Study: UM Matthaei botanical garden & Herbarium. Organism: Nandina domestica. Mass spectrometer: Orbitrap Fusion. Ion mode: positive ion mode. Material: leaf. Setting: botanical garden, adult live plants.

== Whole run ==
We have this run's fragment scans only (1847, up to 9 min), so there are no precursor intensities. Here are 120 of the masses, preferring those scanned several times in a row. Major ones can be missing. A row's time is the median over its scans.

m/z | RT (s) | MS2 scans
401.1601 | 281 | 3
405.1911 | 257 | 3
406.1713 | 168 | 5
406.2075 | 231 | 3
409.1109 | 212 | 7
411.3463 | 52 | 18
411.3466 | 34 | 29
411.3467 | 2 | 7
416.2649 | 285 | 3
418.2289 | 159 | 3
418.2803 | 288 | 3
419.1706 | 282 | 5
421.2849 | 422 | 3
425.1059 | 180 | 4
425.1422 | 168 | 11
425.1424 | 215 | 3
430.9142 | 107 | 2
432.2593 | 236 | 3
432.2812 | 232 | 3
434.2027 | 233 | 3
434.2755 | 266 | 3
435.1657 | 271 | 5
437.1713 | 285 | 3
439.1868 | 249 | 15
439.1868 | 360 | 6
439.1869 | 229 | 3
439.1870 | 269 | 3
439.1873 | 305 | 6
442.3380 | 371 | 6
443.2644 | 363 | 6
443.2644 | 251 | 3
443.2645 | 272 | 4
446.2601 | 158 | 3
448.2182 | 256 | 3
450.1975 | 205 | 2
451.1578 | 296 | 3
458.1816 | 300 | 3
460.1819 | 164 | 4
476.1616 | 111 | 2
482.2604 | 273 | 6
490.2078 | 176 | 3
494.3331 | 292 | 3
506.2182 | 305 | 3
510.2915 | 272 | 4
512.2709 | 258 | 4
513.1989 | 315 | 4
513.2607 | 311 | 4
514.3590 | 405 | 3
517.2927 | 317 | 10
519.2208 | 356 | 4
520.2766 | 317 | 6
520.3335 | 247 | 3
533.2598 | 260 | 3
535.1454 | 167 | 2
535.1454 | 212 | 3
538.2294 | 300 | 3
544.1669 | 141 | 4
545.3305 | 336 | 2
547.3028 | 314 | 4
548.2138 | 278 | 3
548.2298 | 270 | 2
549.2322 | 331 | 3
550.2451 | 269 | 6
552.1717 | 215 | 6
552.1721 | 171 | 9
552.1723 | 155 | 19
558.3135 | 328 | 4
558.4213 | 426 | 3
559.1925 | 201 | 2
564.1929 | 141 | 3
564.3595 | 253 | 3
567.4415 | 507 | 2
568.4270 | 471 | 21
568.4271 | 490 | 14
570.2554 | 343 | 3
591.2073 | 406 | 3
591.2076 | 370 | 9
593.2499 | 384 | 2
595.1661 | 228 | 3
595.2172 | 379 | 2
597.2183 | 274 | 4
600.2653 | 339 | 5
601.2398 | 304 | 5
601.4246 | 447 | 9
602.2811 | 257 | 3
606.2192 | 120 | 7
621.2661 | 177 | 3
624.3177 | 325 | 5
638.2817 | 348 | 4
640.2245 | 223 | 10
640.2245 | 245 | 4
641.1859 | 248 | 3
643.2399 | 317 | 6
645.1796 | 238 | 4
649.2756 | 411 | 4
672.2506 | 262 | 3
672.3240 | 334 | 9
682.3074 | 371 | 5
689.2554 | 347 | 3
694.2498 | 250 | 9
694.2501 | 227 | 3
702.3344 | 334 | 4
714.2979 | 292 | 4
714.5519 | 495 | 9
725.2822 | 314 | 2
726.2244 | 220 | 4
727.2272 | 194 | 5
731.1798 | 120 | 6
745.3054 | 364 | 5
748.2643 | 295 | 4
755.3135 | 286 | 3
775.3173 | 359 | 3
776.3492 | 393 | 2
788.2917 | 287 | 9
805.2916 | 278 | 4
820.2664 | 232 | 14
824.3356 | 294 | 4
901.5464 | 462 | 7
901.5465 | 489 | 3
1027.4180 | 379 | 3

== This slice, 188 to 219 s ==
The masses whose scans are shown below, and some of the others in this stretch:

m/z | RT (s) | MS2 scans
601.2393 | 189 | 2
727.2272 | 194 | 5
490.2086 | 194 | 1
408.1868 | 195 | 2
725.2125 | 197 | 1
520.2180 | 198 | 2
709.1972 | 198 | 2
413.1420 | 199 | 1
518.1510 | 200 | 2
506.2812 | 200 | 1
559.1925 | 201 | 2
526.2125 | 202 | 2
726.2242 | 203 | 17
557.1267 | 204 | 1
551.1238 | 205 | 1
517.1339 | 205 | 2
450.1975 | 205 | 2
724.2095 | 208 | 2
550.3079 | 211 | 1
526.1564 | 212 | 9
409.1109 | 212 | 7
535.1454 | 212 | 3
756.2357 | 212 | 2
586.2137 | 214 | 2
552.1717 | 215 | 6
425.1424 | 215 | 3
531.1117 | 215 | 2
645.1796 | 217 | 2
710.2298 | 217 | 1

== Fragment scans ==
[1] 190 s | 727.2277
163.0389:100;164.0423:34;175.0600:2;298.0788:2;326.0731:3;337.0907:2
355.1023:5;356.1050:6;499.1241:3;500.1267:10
C32H40NO18+; most likely C32H36O18 as [M+NH4]+. No structure assigned. The selected precursor is its M+1 isotope peak. (p = 0.92)

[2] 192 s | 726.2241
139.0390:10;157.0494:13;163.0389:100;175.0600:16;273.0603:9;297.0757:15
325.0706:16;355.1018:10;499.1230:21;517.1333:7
C32H40NO18+; most likely C32H36O18 as [M+NH4]+. No structure assigned. (p = 0.99).
Fragment ions:
- 139.0390: C7H7O3+
- 157.0494: C7H9O4+
- 163.0389: C9H7O3+
- 175.0600: C7H11O5+
- 273.0603: C11H13O8+
- 297.0757: C17H13O5+
- 325.0706: C18H13O6+
- 355.1018: C16H19O9+
- 499.1230: C25H23O11+
- 517.1333: C25H25O12+
Candidates for C32H36O18 [M+NH4]+, with the chance of each:
- O=C(OC1CC(O)(C(=O)O)CC(O)C1O)C1C(C(=O)OC2CC(O)(C(=O)O)CC(O)C2O)C(c2ccc(O)c(O)c2)C1c1ccc(O)c(O)c1 (18%)
- none of these (82%)

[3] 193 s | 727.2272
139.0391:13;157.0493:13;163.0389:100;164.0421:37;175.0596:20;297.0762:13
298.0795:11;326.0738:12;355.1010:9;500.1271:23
The ion is C32H40NO18+. The selected precursor is its M+1 isotope peak. (p = 0.97)

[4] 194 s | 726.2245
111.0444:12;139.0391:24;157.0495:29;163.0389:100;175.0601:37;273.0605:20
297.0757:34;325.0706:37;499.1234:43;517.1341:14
C32H40NO18+; most likely C32H36O18 as [M+NH4]+. No structure assigned. (p = 0.94).
Fragment ions:
- 111.0444: C6H7O2+
- 139.0391: C7H7O3+
- 157.0495: C7H9O4+
- 163.0389: C9H7O3+
- 175.0601: C7H11O5+
- 273.0605: C11H13O8+
- 297.0757: C17H13O5+
- 325.0706: C18H13O6+
- 499.1234: C25H23O11+
- 517.1341: C25H25O12+
Candidates for C32H36O18 [M+NH4]+, with the chance of each:
- O=C(OC1CC(O)(C(=O)O)CC(O)C1O)C1C(C(=O)OC2CC(O)(C(=O)O)CC(O)C2O)C(c2ccc(O)c(O)c2)C1c1ccc(O)c(O)c1 (13%)
- none of these (87%)

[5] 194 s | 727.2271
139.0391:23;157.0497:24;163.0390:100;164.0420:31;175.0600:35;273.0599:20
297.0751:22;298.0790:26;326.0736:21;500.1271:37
The ion is C32H40NO18+. The selected precursor is its M+1 isotope peak. (p = 0.97)

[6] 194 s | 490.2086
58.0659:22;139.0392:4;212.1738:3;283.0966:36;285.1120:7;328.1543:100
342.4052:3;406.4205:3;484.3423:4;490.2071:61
Tentative composition C25H32NO9+. (p = 0.84).
Fragment ions:
- 58.0659: C3H8N+
- 283.0966: C17H15O4+
- 285.1120: C17H17O4+
- 328.1543: C19H22NO4+
- 490.2071: precursor

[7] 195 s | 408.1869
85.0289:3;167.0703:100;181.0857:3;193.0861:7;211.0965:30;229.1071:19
Tentatively COc1cc(CC(O)CO)cc(OC)c1OC1OC(CO)C(O)C(O)C1O or a related isomer (C17H26O10, [M+NH4]+). (p = 0.52).
Fragment ions:
- 167.0703: C9H11O3+
- 193.0861: C11H13O3+
- 211.0965: C11H15O4+
- 229.1071: C11H17O5+
Candidates for C17H26O10 [M+NH4]+, with the chance of each:
- COc1cc(CC(O)CO)cc(OC)c1OC1OC(CO)C(O)C(O)C1O (33%)
- Todatriol glucoside, COc1cc(CC(O)COC2OC(CO)C(O)C(O)C2O)cc(O)c1OC (10%)
- COc1cc(CC(O)COC2OC(CO)C(O)C(O)C2O)cc(OC)c1O (6%)
- none of these (51%)

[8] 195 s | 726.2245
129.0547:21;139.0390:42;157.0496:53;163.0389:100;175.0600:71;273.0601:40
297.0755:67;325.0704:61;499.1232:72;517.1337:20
C32H40NO18+; most likely C32H36O18 as [M+NH4]+. No structure assigned. (p = 0.94).
Fragment ions:
- 129.0547: C6H9O3+
- 139.0390: C7H7O3+
- 157.0496: C7H9O4+
- 163.0389: C9H7O3+
- 175.0600: C7H11O5+
- 273.0601: C11H13O8+
- 297.0755: C17H13O5+
- 325.0704: C18H13O6+
- 499.1232: C25H23O11+
- 517.1337: C25H25O12+
Candidates for C32H36O18 [M+NH4]+, with the chance of each:
- O=C(OC1CC(O)(C(=O)O)CC(O)C1O)C1C(C(=O)OC2CC(O)(C(=O)O)CC(O)C2O)C(c2ccc(O)c(O)c2)C1c1ccc(O)c(O)c1 (13%)
- none of these (87%)

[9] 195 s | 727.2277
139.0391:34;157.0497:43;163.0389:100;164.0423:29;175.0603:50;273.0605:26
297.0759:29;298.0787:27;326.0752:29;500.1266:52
The ion is C32H40NO18+. The selected precursor is its M+1 isotope peak. (p = 0.97)

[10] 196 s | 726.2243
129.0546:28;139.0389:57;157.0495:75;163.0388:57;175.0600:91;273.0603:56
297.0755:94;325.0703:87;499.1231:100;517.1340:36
C32H40NO18+; most likely C32H36O18 as [M+NH4]+. No structure assigned. (p = 0.93).
Fragment ions:
- 129.0546: C6H9O3+
- 139.0389: C7H7O3+
- 157.0495: C7H9O4+
- 163.0388: C9H7O3+
- 175.0600: C7H11O5+
- 273.0603: C11H13O8+
- 297.0755: C17H13O5+
- 325.0703: C18H13O6+
- 499.1231: C25H23O11+
- 517.1340: C25H25O12+
Candidates for C32H36O18 [M+NH4]+, with the chance of each:
- O=C(OC1CC(O)(C(=O)O)CC(O)C1O)C1C(C(=O)OC2CC(O)(C(=O)O)CC(O)C2O)C(c2ccc(O)c(O)c2)C1c1ccc(O)c(O)c1 (13%)
- none of these (87%)

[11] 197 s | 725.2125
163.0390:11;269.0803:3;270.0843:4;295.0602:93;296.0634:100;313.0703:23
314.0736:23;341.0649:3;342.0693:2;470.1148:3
Tentative composition C36H37O16+. This scan alone may not settle the call. (p = 0.73).
Fragment ions:
- 163.0390: C9H7O3+
- 295.0602: C17H11O5+
- 313.0703: C17H13O6+

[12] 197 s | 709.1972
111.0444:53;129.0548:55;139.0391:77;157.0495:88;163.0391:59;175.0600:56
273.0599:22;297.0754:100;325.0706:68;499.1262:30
Appears at about the same time as scan 2, and the two masses fit one molecule, C32H36O18, as [M+NH4]+ there and [M+H]+ here. Tentatively O=C(OC1CC(O)(C(=O)O)CC(O)C1O)C1C(C(=O)OC2CC(O)(C(=O)O)CC(O)C2O)C(c2ccc(O)c(O)c2)C1c1ccc(O)c(O)c1 or a related isomer (C32H36O18, [M+H]+). (p = 0.51).
Fragment ions:
- 111.0444: C6H7O2+
- 129.0548: C6H9O3+
- 139.0391: C7H7O3+
- 157.0495: C7H9O4+
- 163.0391: C9H7O3+
- 175.0600: C7H11O5+
- 273.0599: C11H13O8+
- 297.0754: C17H13O5+
- 325.0706: C18H13O6+
- 499.1262: C25H23O11+
Candidates for C32H36O18 [M+H]+, with the chance of each:
- O=C(OC1CC(O)(C(=O)O)CC(O)C1O)C1C(C(=O)OC2CC(O)(C(=O)O)CC(O)C2O)C(c2ccc(O)c(O)c2)C1c1ccc(O)c(O)c1 (29%)
- none of these (71%)

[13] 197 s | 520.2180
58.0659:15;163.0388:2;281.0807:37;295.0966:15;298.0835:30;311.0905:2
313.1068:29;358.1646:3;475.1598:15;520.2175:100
The ion is C26H34NO10+. (p = 0.96).
Fragment ions:
- 58.0659: C3H8N+
- 163.0388: C9H7O3+
- 281.0807: C17H13O4+
- 295.0966: C18H15O4+
- 298.0835: C17H14O5+•
- 311.0905: C18H15O5+
- 313.1068: C18H17O5+
- 358.1646: C20H24NO5+
- 475.1598: C24H27O10+ loss of C2H7N
- 520.2175: precursor

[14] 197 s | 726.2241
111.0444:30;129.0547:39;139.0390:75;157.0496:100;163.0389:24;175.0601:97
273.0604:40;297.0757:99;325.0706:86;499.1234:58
Appears at about the same time as scan 12, and the two masses fit one molecule, C32H36O18, as [M+H]+ there and [M+NH4]+ here. That would make the ion C32H40NO18+.
Fragment ions:
- 111.0444: C6H7O2+
- 129.0547: C6H9O3+
- 139.0390: C7H7O3+
- 157.0496: C7H9O4+
- 163.0389: C9H7O3+
- 175.0601: C7H11O5+
- 273.0604: C11H13O8+
- 297.0757: C17H13O5+
- 325.0706: C18H13O6+
- 499.1234: C25H23O11+
Candidates for C32H36O18 [M+NH4]+, with the chance of each:
- O=C(OC1CC(O)(C(=O)O)CC(O)C1O)C1C(C(=O)OC2CC(O)(C(=O)O)CC(O)C2O)C(c2ccc(O)c(O)c2)C1c1ccc(O)c(O)c1 (12%)
- none of these (88%)

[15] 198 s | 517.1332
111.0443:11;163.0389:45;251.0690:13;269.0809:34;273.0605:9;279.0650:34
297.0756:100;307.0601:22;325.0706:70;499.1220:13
Tentatively Isochlorogenic acid A, O=C(C=Cc1ccc(O)c(O)c1)OC1CC(O)(C(=O)O)CC(OC(=O)C=Cc2ccc(O)c(O)c2)C1O or a related isomer (C25H24O12, [M+H]+). (p = 0.57).
Fragment ions:
- 111.0443: C6H7O2+
- 163.0389: C9H7O3+
- 269.0809: C16H13O4+
- 273.0605: C11H13O8+
- 279.0650: C17H11O4+
- 297.0756: C17H13O5+
- 307.0601: C18H11O5+
- 325.0706: C18H13O6+
- 499.1220: C25H23O11+ loss of H2O

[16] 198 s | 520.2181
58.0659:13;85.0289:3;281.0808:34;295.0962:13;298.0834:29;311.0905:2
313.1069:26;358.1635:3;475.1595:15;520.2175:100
The ion is C26H34NO10+. (p = 0.96).
Fragment ions:
- 58.0659: C3H8N+
- 85.0289: C4H5O2+
- 281.0808: C17H13O4+
- 295.0962: C18H15O4+
- 298.0834: C17H14O5+•
- 311.0905: C18H15O5+
- 313.1069: C18H17O5+
- 475.1595: C24H27O10+ loss of C2H7N
- 520.2175: precursor

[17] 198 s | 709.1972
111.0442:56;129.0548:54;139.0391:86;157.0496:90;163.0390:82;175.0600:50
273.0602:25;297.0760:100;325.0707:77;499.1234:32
Elutes with scan 2, and together they fit one molecule, C32H36O18, as [M+NH4]+ there and [M+H]+ here. Tentatively O=C(OC1CC(O)(C(=O)O)CC(O)C1O)C1C(C(=O)OC2CC(O)(C(=O)O)CC(O)C2O)C(c2ccc(O)c(O)c2)C1c1ccc(O)c(O)c1 or a related isomer (C32H36O18, [M+H]+). (p = 0.51).
Fragment ions:
- 111.0442: C6H7O2+
- 129.0548: C6H9O3+
- 139.0391: C7H7O3+
- 157.0496: C7H9O4+
- 163.0390: C9H7O3+
- 175.0600: C7H11O5+
- 273.0602: C11H13O8+
- 297.0760: C17H13O5+
- 325.0707: C18H13O6+
- 499.1234: C25H23O11+
Candidates for C32H36O18 [M+H]+, with the chance of each:
- O=C(OC1CC(O)(C(=O)O)CC(O)C1O)C1C(C(=O)OC2CC(O)(C(=O)O)CC(O)C2O)C(c2ccc(O)c(O)c2)C1c1ccc(O)c(O)c1 (29%)
- none of these (71%)

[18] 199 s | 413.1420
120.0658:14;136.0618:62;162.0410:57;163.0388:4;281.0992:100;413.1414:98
Appears at about the same time as scan 7, and together they fit one molecule, C17H26O10, as [M+NH4]+ there and [M+Na]+ here. Going by this scan only: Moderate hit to N6-Threonylcarbamoyladenosine, CC(O)C(NC(=O)Nc1ncnc2c1ncn2C1OC(CO)C(O)C1O)C(=O)O; C15H20N6O8 as [M+H]+. The formula is firmer than the structure. Compound class: Nucleosides, nucleotides, and analogues / Purine nucleosides.
Fragment ions:
- 120.0658: C4H10NO3+
- 136.0618: C5H6N5+
- 162.0410: C6H4N5O+
- 163.0388: C9H7O3+
- 281.0992: C10H13N6O4+
- 413.1414: precursor

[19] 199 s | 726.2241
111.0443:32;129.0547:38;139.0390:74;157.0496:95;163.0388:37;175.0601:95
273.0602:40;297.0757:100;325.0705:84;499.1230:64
Elutes with scan 12, and the two masses fit one molecule, C32H36O18, as [M+H]+ there and [M+NH4]+ here. So this ion is probably C32H40NO18+.
Fragment ions:
- 111.0443: C6H7O2+
- 129.0547: C6H9O3+
- 139.0390: C7H7O3+
- 157.0496: C7H9O4+
- 163.0388: C9H7O3+
- 175.0601: C7H11O5+
- 273.0602: C11H13O8+
- 297.0757: C17H13O5+
- 325.0705: C18H13O6+
- 499.1230: C25H23O11+
Candidates for C32H36O18 [M+NH4]+, with the chance of each:
- O=C(OC1CC(O)(C(=O)O)CC(O)C1O)C1C(C(=O)OC2CC(O)(C(=O)O)CC(O)C2O)C(c2ccc(O)c(O)c2)C1c1ccc(O)c(O)c1 (12%)
- none of these (88%)

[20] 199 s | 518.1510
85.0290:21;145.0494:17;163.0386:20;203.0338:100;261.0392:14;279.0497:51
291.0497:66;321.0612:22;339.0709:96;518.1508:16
C21H28NO14+; most likely C21H24O14 as [M+NH4]+. No structure assigned. (p = 0.98).
Fragment ions:
- 85.0290: C4H5O2+
- 145.0494: C6H9O4+
- 163.0386: C9H7O3+
- 203.0338: C11H7O4+
- 261.0392: C13H9O6+
- 279.0497: C13H11O7+
- 291.0497: C14H11O7+
- 321.0612: C15H13O8+
- 339.0709: C15H15O9+
- 518.1508: precursor

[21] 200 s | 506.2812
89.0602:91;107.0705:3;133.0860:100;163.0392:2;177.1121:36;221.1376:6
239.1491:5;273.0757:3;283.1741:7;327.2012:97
C20H44NO13+; most likely C20H40O13 as [M+NH4]+. No structure assigned. (p = 0.96). Likely class: Organooxygen compounds.
Fragment ions:
- 89.0602: C4H9O2+
- 133.0860: C6H13O3+
- 177.1121: C8H17O4+
- 221.1376: C10H21O5+
- 239.1491: C10H23O6+
- 283.1741: C12H27O7+
- 327.2012: C14H31O8+
Candidates for C20H40O13 [M+NH4]+, with the chance of each:
- OCCOCCOCCOCCOCCOCCOCCOC1OC(CO)C(O)C(O)C1O (in silico) (20%)
- none of these (80%)

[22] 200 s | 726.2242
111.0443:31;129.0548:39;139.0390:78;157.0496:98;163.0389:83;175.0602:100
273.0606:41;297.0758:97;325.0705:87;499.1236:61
Comes out with scan 12, and together they fit one molecule, C32H36O18, as [M+H]+ there and [M+NH4]+ here. The ion is then C32H40NO18+.
Fragment ions:
- 111.0443: C6H7O2+
- 129.0548: C6H9O3+
- 139.0390: C7H7O3+
- 157.0496: C7H9O4+
- 163.0389: C9H7O3+
- 175.0602: C7H11O5+
- 273.0606: C11H13O8+
- 297.0758: C17H13O5+
- 325.0705: C18H13O6+
- 499.1236: C25H23O11+
Candidates for C32H36O18 [M+NH4]+, with the chance of each:
- O=C(OC1CC(O)(C(=O)O)CC(O)C1O)C1C(C(=O)OC2CC(O)(C(=O)O)CC(O)C2O)C(c2ccc(O)c(O)c2)C1c1ccc(O)c(O)c1 (13%)
- none of these (87%)

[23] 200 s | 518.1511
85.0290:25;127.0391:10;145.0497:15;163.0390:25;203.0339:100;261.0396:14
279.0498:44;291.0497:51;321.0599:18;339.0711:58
C21H28NO14+; most likely C21H24O14 as [M+NH4]+. No structure assigned. (p = 0.99).
Fragment ions:
- 85.0290: C4H5O2+
- 127.0391: C6H7O3+
- 145.0497: C6H9O4+
- 163.0390: C9H7O3+
- 203.0339: C11H7O4+
- 261.0396: C13H9O6+
- 279.0498: C13H11O7+
- 291.0497: C14H11O7+
- 321.0599: C15H13O8+
- 339.0711: C15H15O9+

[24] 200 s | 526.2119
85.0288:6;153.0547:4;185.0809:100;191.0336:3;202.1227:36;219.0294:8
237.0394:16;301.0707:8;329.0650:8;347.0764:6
The ion is C21H36NO14+. (p = 1.00).
Fragment ions:
- 85.0288: C4H5O2+
- 153.0547: C8H9O3+
- 185.0809: C9H13O4+
- 202.1227: C13H16NO+
- 219.0294: C11H7O5+
- 237.0394: C11H9O6+

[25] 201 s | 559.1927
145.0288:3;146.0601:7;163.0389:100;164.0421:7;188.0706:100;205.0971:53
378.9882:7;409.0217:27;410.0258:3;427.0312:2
Ranked ion formulas (unconfirmed): C27H31N2O11+, score 0.13.

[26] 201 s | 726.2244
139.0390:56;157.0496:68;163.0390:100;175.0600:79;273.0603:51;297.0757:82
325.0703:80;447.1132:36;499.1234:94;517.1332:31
Appears at about the same time as scan 12, and together they fit one molecule, C32H36O18, as [M+H]+ there and [M+NH4]+ here. That would make the ion C32H40NO18+.
Fragment ions:
- 139.0390: C7H7O3+
- 157.0496: C7H9O4+
- 163.0390: C9H7O3+
- 175.0600: C7H11O5+
- 273.0603: C11H13O8+
- 297.0757: C17H13O5+
- 325.0703: C18H13O6+
- 447.1132: C18H23O13+
- 499.1234: C25H23O11+
- 517.1332: C25H25O12+
Candidates for C32H36O18 [M+NH4]+, with the chance of each:
- O=C(OC1CC(O)(C(=O)O)CC(O)C1O)C1C(C(=O)OC2CC(O)(C(=O)O)CC(O)C2O)C(c2ccc(O)c(O)c2)C1c1ccc(O)c(O)c1 (13%)
- none of these (87%)

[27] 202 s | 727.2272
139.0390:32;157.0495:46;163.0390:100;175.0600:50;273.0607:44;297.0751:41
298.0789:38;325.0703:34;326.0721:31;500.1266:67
The ion is C32H40NO18+. The selected precursor is its M+1 isotope peak. (p = 0.97)

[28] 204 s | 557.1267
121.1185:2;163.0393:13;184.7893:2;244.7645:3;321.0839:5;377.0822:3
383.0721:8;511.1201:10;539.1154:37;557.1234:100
Mass differences fit H2O to 539.1154, CH2O2 to 511.1201. Ranked ion formulas (unconfirmed): C22H25N2O15+, score 0.72. The first would be C22H24N2O15 as [M+H]+. If C22H25N2O15+: fragment formulas: 539.1154 C22H23N2O14+, 511.1201 C21H23N2O13+, 383.0721 C15H15N2O10+, 377.0822 C13H17N2O11+, 163.0393 C9H7O3+.

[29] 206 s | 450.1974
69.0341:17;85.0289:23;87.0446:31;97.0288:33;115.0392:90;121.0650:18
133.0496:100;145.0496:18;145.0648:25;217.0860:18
[M+NH4]+ of C19H28O11: osmanthuside H, OCC1(O)COC(OCC2OC(OCCc3ccc(O)cc3)C(O)C(O)C2O)C1O, or an isomer much like it. (p = 0.92). Likely class: Phenols.
Fragment ions:
- 69.0341: C4H5O+
- 85.0289: C4H5O2+
- 87.0446: C4H7O2+
- 97.0288: C5H5O2+
- 115.0392: C5H7O3+
- 121.0650: C8H9O+
- 133.0496: C5H9O4+
- 145.0496: C6H9O4+
- 145.0648: C10H9O+
- 217.0860: C13H13O3+

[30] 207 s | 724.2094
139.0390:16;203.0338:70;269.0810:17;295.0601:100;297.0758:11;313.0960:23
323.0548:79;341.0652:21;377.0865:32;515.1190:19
The ion is C32H38NO18+. (p = 0.95).
Fragment ions:
- 139.0390: C7H7O3+
- 203.0338: C11H7O4+
- 269.0810: C16H13O4+
- 295.0601: C17H11O5+
- 297.0758: C17H13O5+
- 313.0960: C17H15NO5+•
- 323.0548: C18H11O6+
- 341.0652: C18H13O7+
- 377.0865: C18H17O9+
- 515.1190: C25H23O12+

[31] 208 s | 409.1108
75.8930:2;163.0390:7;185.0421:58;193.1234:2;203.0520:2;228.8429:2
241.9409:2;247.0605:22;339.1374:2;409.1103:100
Tentatively Sinapoylhexoside, COc1cc(C=CC(=O)OC2OC(CO)C(O)C(O)C2O)cc(OC)c1O or a related isomer (C17H22O10, [M+Na]+). (p = 0.64).
Fragment ions:
- 163.0390: C9H7O3+
- 185.0421: C6H10NaO5+
- 247.0605: C13H11O5+
- 409.1103: precursor
Candidates for C17H22O10 [M+Na]+, with the chance of each:
- Sinapoylhexoside, COc1cc(C=CC(=O)OC2OC(CO)C(O)C(O)C2O)cc(OC)c1O (12%)
- Sinapic acid O-glucoside, COc1cc(C=CC(=O)O)cc(OC)c1OC1OC(CO)C(O)C(O)C1O (7%)
- none of these (81%)

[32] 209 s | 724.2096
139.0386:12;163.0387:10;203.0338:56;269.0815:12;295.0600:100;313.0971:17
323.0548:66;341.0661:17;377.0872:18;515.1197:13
C32H38NO18+; most likely C32H34O18 as [M+NH4]+. No structure assigned. (p = 0.73).
Fragment ions:
- 139.0386: C7H7O3+
- 163.0387: C9H7O3+
- 203.0338: C11H7O4+
- 269.0815: C16H13O4+
- 295.0600: C17H11O5+
- 323.0548: C18H11O6+
- 341.0661: C18H13O7+
- 377.0872: C18H17O9+
- 515.1197: C25H23O12+
Candidates for C32H34O18 [M+NH4]+, with the chance of each:
- O=C(OC1CC(O)(C(=O)O)CC(O)C1O)C1=Cc2cc(O)c(O)cc2C(c2ccc(O)c(O)c2)C1C(=O)OC1CC(O)(C(=O)O)CC(O)C1O (21%)
- O=C(C=Cc1cc(O)c2c(c1)C(C(=O)OC1CC(O)(C(=O)O)CC(O)C1O)C(c1ccc(O)c(O)c1)O2)OC1CC(O)(C(=O)O)CC(O)C1O (6%)
- O=C(C=Cc1ccc(O)c2c1C(C(=O)OC1CC(O)(C(=O)O)CC(O)C1O)C(c1ccc(O)c(O)c1)O2)OC1CC(O)(C(=O)O)CC(O)C1O (4%)
- O=C(C=Cc1cc(O)c2c(c1)C(c1ccc(O)c(O)c1)C(C(=O)OC1CC(O)(C(=O)O)CC(O)C1O)O2)OC1CC(O)(C(=O)O)CC(O)C1O (4%)
- none of these (65%)

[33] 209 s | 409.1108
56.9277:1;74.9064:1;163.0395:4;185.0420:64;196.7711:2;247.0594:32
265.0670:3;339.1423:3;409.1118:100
Tentatively Sinapoylhexoside, COc1cc(C=CC(=O)OC2OC(CO)C(O)C(O)C2O)cc(OC)c1O or a related isomer (C17H22O10, [M+Na]+). (p = 0.64).
Fragment ions:
- 163.0395: C9H7O3+
- 185.0420: C6H10NaO5+
- 247.0594: C13H11O5+
- 409.1118: precursor
Candidates for C17H22O10 [M+Na]+, with the chance of each:
- Sinapoylhexoside, COc1cc(C=CC(=O)OC2OC(CO)C(O)C(O)C2O)cc(OC)c1O (12%)
- Sinapic acid O-glucoside, COc1cc(C=CC(=O)O)cc(OC)c1OC1OC(CO)C(O)C(O)C1O (7%)
- none of these (81%)

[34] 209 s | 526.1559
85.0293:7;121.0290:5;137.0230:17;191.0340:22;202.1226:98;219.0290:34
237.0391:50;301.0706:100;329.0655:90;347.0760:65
The ion is C23H28NO13+. (p = 0.99).
Fragment ions:
- 85.0293: C4H5O2+
- 121.0290: C7H5O2+
- 137.0230: C7H5O3+
- 191.0340: C10H7O4+
- 202.1226: C13H16NO+
- 219.0290: C11H7O5+
- 237.0391: C11H9O6+
- 301.0706: C16H13O6+
- 329.0655: C17H13O7+
- 347.0760: C17H15O8+

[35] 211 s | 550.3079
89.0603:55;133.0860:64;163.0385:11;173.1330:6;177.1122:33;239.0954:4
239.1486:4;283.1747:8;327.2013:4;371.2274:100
C22H48NO14+; most likely C22H44O14 as [M+NH4]+. No structure assigned. (p = 0.96). Likely class: Organooxygen compounds.
Fragment ions:
- 89.0603: C4H9O2+
- 133.0860: C6H13O3+
- 163.0385: C9H7O3+
- 173.1330: C13H17+
- 177.1122: C8H17O4+
- 283.1747: C12H27O7+
- 371.2274: C16H35O9+
Candidates for C22H44O14 [M+NH4]+, with the chance of each:
- OCCOCCOCCOCCOCCOCCOCCOCCOC1OC(CO)C(O)C(O)C1O (in silico) (20%)
- none of these (80%)

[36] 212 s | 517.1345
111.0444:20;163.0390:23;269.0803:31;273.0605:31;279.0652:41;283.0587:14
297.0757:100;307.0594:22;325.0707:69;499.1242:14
The ion is C25H25O12+. (p = 1.00).
Fragment ions:
- 111.0444: C6H7O2+
- 163.0390: C9H7O3+
- 269.0803: C16H13O4+
- 273.0605: C11H13O8+
- 279.0652: C17H11O4+
- 297.0757: C17H13O5+
- 307.0594: C18H11O5+
- 325.0707: C18H13O6+
- 499.1242: C25H23O11+ loss of H2O

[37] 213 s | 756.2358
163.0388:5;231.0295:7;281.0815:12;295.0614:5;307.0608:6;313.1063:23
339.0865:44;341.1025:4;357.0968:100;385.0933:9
Tentative composition C33H42NO19+. (p = 0.67).
Fragment ions:
- 163.0388: C9H7O3+
- 231.0295: C12H7O5+
- 281.0815: C17H13O4+
- 295.0614: C17H11O5+
- 307.0608: C18H11O5+
- 313.1063: C18H17O5+
- 339.0865: C19H15O6+
- 357.0968: C19H17O7+
- 385.0933: C20H17O8+

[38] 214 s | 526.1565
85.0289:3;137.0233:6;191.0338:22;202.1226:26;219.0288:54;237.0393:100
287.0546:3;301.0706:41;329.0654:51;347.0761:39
The ion is C23H28NO13+. (p = 1.00).
Fragment ions:
- 137.0233: C7H5O3+
- 191.0338: C10H7O4+
- 202.1226: C13H16NO+
- 219.0288: C11H7O5+
- 237.0393: C11H9O6+
- 301.0706: C16H13O6+
- 329.0654: C17H13O7+
- 347.0761: C17H15O8+

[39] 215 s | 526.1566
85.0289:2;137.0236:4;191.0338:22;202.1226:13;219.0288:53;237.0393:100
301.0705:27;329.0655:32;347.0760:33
C23H28NO13+; most likely C23H24O13 as [M+NH4]+. No structure assigned. (p = 0.98).
Fragment ions:
- 191.0338: C10H7O4+
- 202.1226: C13H16NO+
- 219.0288: C11H7O5+
- 237.0393: C11H9O6+
- 301.0705: C16H13O6+
- 329.0655: C17H13O7+
- 347.0760: C17H15O8+

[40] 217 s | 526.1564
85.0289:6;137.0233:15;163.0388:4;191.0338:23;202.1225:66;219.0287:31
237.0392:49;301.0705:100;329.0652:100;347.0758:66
The ion is C23H28NO13+. (p = 0.99).
Fragment ions:
- 85.0289: C4H5O2+
- 137.0233: C7H5O3+
- 163.0388: C9H7O3+
- 191.0338: C10H7O4+
- 202.1225: C13H16NO+
- 219.0287: C11H7O5+
- 237.0392: C11H9O6+
- 301.0705: C16H13O6+
- 329.0652: C17H13O7+
- 347.0758: C17H15O8+

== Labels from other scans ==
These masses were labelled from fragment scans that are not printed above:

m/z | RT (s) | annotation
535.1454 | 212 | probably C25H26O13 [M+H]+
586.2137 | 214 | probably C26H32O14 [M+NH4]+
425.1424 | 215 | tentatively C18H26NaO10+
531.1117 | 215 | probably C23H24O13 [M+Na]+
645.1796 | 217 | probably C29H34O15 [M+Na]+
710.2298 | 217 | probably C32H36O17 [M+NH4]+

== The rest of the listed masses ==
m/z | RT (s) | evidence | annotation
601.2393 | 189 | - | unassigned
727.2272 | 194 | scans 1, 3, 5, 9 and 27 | perhaps an isotope peak of C32H40NO18+
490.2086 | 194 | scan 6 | tentatively C25H32NO9+
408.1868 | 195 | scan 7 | tentatively COc1cc(CC(O)CO)cc(OC)c1OC1OC(CO)C(O)C(O)C1O or an isomer, C17H26O10 [M+NH4]+
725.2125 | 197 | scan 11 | tentatively C36H37O16+
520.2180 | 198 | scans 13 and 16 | C26H34NO10+
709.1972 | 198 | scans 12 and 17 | tentatively O=C(OC1CC(O)(C(=O)O)CC(O)C1O)C1C(C(=O)OC2CC(O)(C(=O)O)CC(O)C2O)C(c2ccc(O)c(O)c2)C1c1ccc(O)c(O)c1 or an isomer, C32H36O18 [M+H]+
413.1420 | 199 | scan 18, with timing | tentatively N6-Threonylcarbamoyladenosine or an isomer, C15H20N6O8 [M+H]+, though it may just be [M+Na]+ of the molecule that gives 408.1868 (tentatively COc1cc(CC(O)CO)cc(OC)c1OC1OC(CO)C(O)C(O)C1O or an isomer)
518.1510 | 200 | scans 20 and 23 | probably C21H24O14 [M+NH4]+
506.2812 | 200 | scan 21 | probably C20H40O13 [M+NH4]+
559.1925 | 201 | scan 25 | unassigned
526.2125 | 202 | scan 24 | C21H36NO14+
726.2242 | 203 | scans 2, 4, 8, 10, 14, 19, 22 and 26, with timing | probably [M+NH4]+ of the molecule that gives 709.1972 (C32H36O18)
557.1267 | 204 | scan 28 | unassigned
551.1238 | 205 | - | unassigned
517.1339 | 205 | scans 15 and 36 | tentatively Isochlorogenic acid A or an isomer, C25H24O12 [M+H]+
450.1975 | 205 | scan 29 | osmanthuside H or an isomer, C19H28O11 [M+NH4]+
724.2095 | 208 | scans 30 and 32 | probably C32H34O18 [M+NH4]+
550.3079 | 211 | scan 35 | probably C22H44O14 [M+NH4]+
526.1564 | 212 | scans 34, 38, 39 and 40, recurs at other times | probably C23H24O13 [M+NH4]+ (perhaps background, or a peak's tail)
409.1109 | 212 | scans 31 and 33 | tentatively Sinapoylhexoside or an isomer, C17H22O10 [M+Na]+
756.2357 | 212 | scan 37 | tentatively C33H42NO19+
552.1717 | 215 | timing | probably [M+NH4]+ of the molecule that gives 535.1454 (C25H26O13)

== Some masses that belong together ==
- At 198 s, 2 masses probably come from one molecule, tentatively O=C(OC1CC(O)(C(=O)O)CC(O)C1O)C1C(C(=O)OC2CC(O)(C(=O)O)CC(O)C2O)C(c2ccc(O)c(O)c2)C1c1ccc(O)c(O)c1 or an isomer (C32H36O18): 709.1972 [M+H]+ and 726.2242 [M+NH4]+.
- At 212 s, 2 masses probably come from one molecule, C25H26O13: 535.1454 [M+H]+ and 552.1717 [M+NH4]+.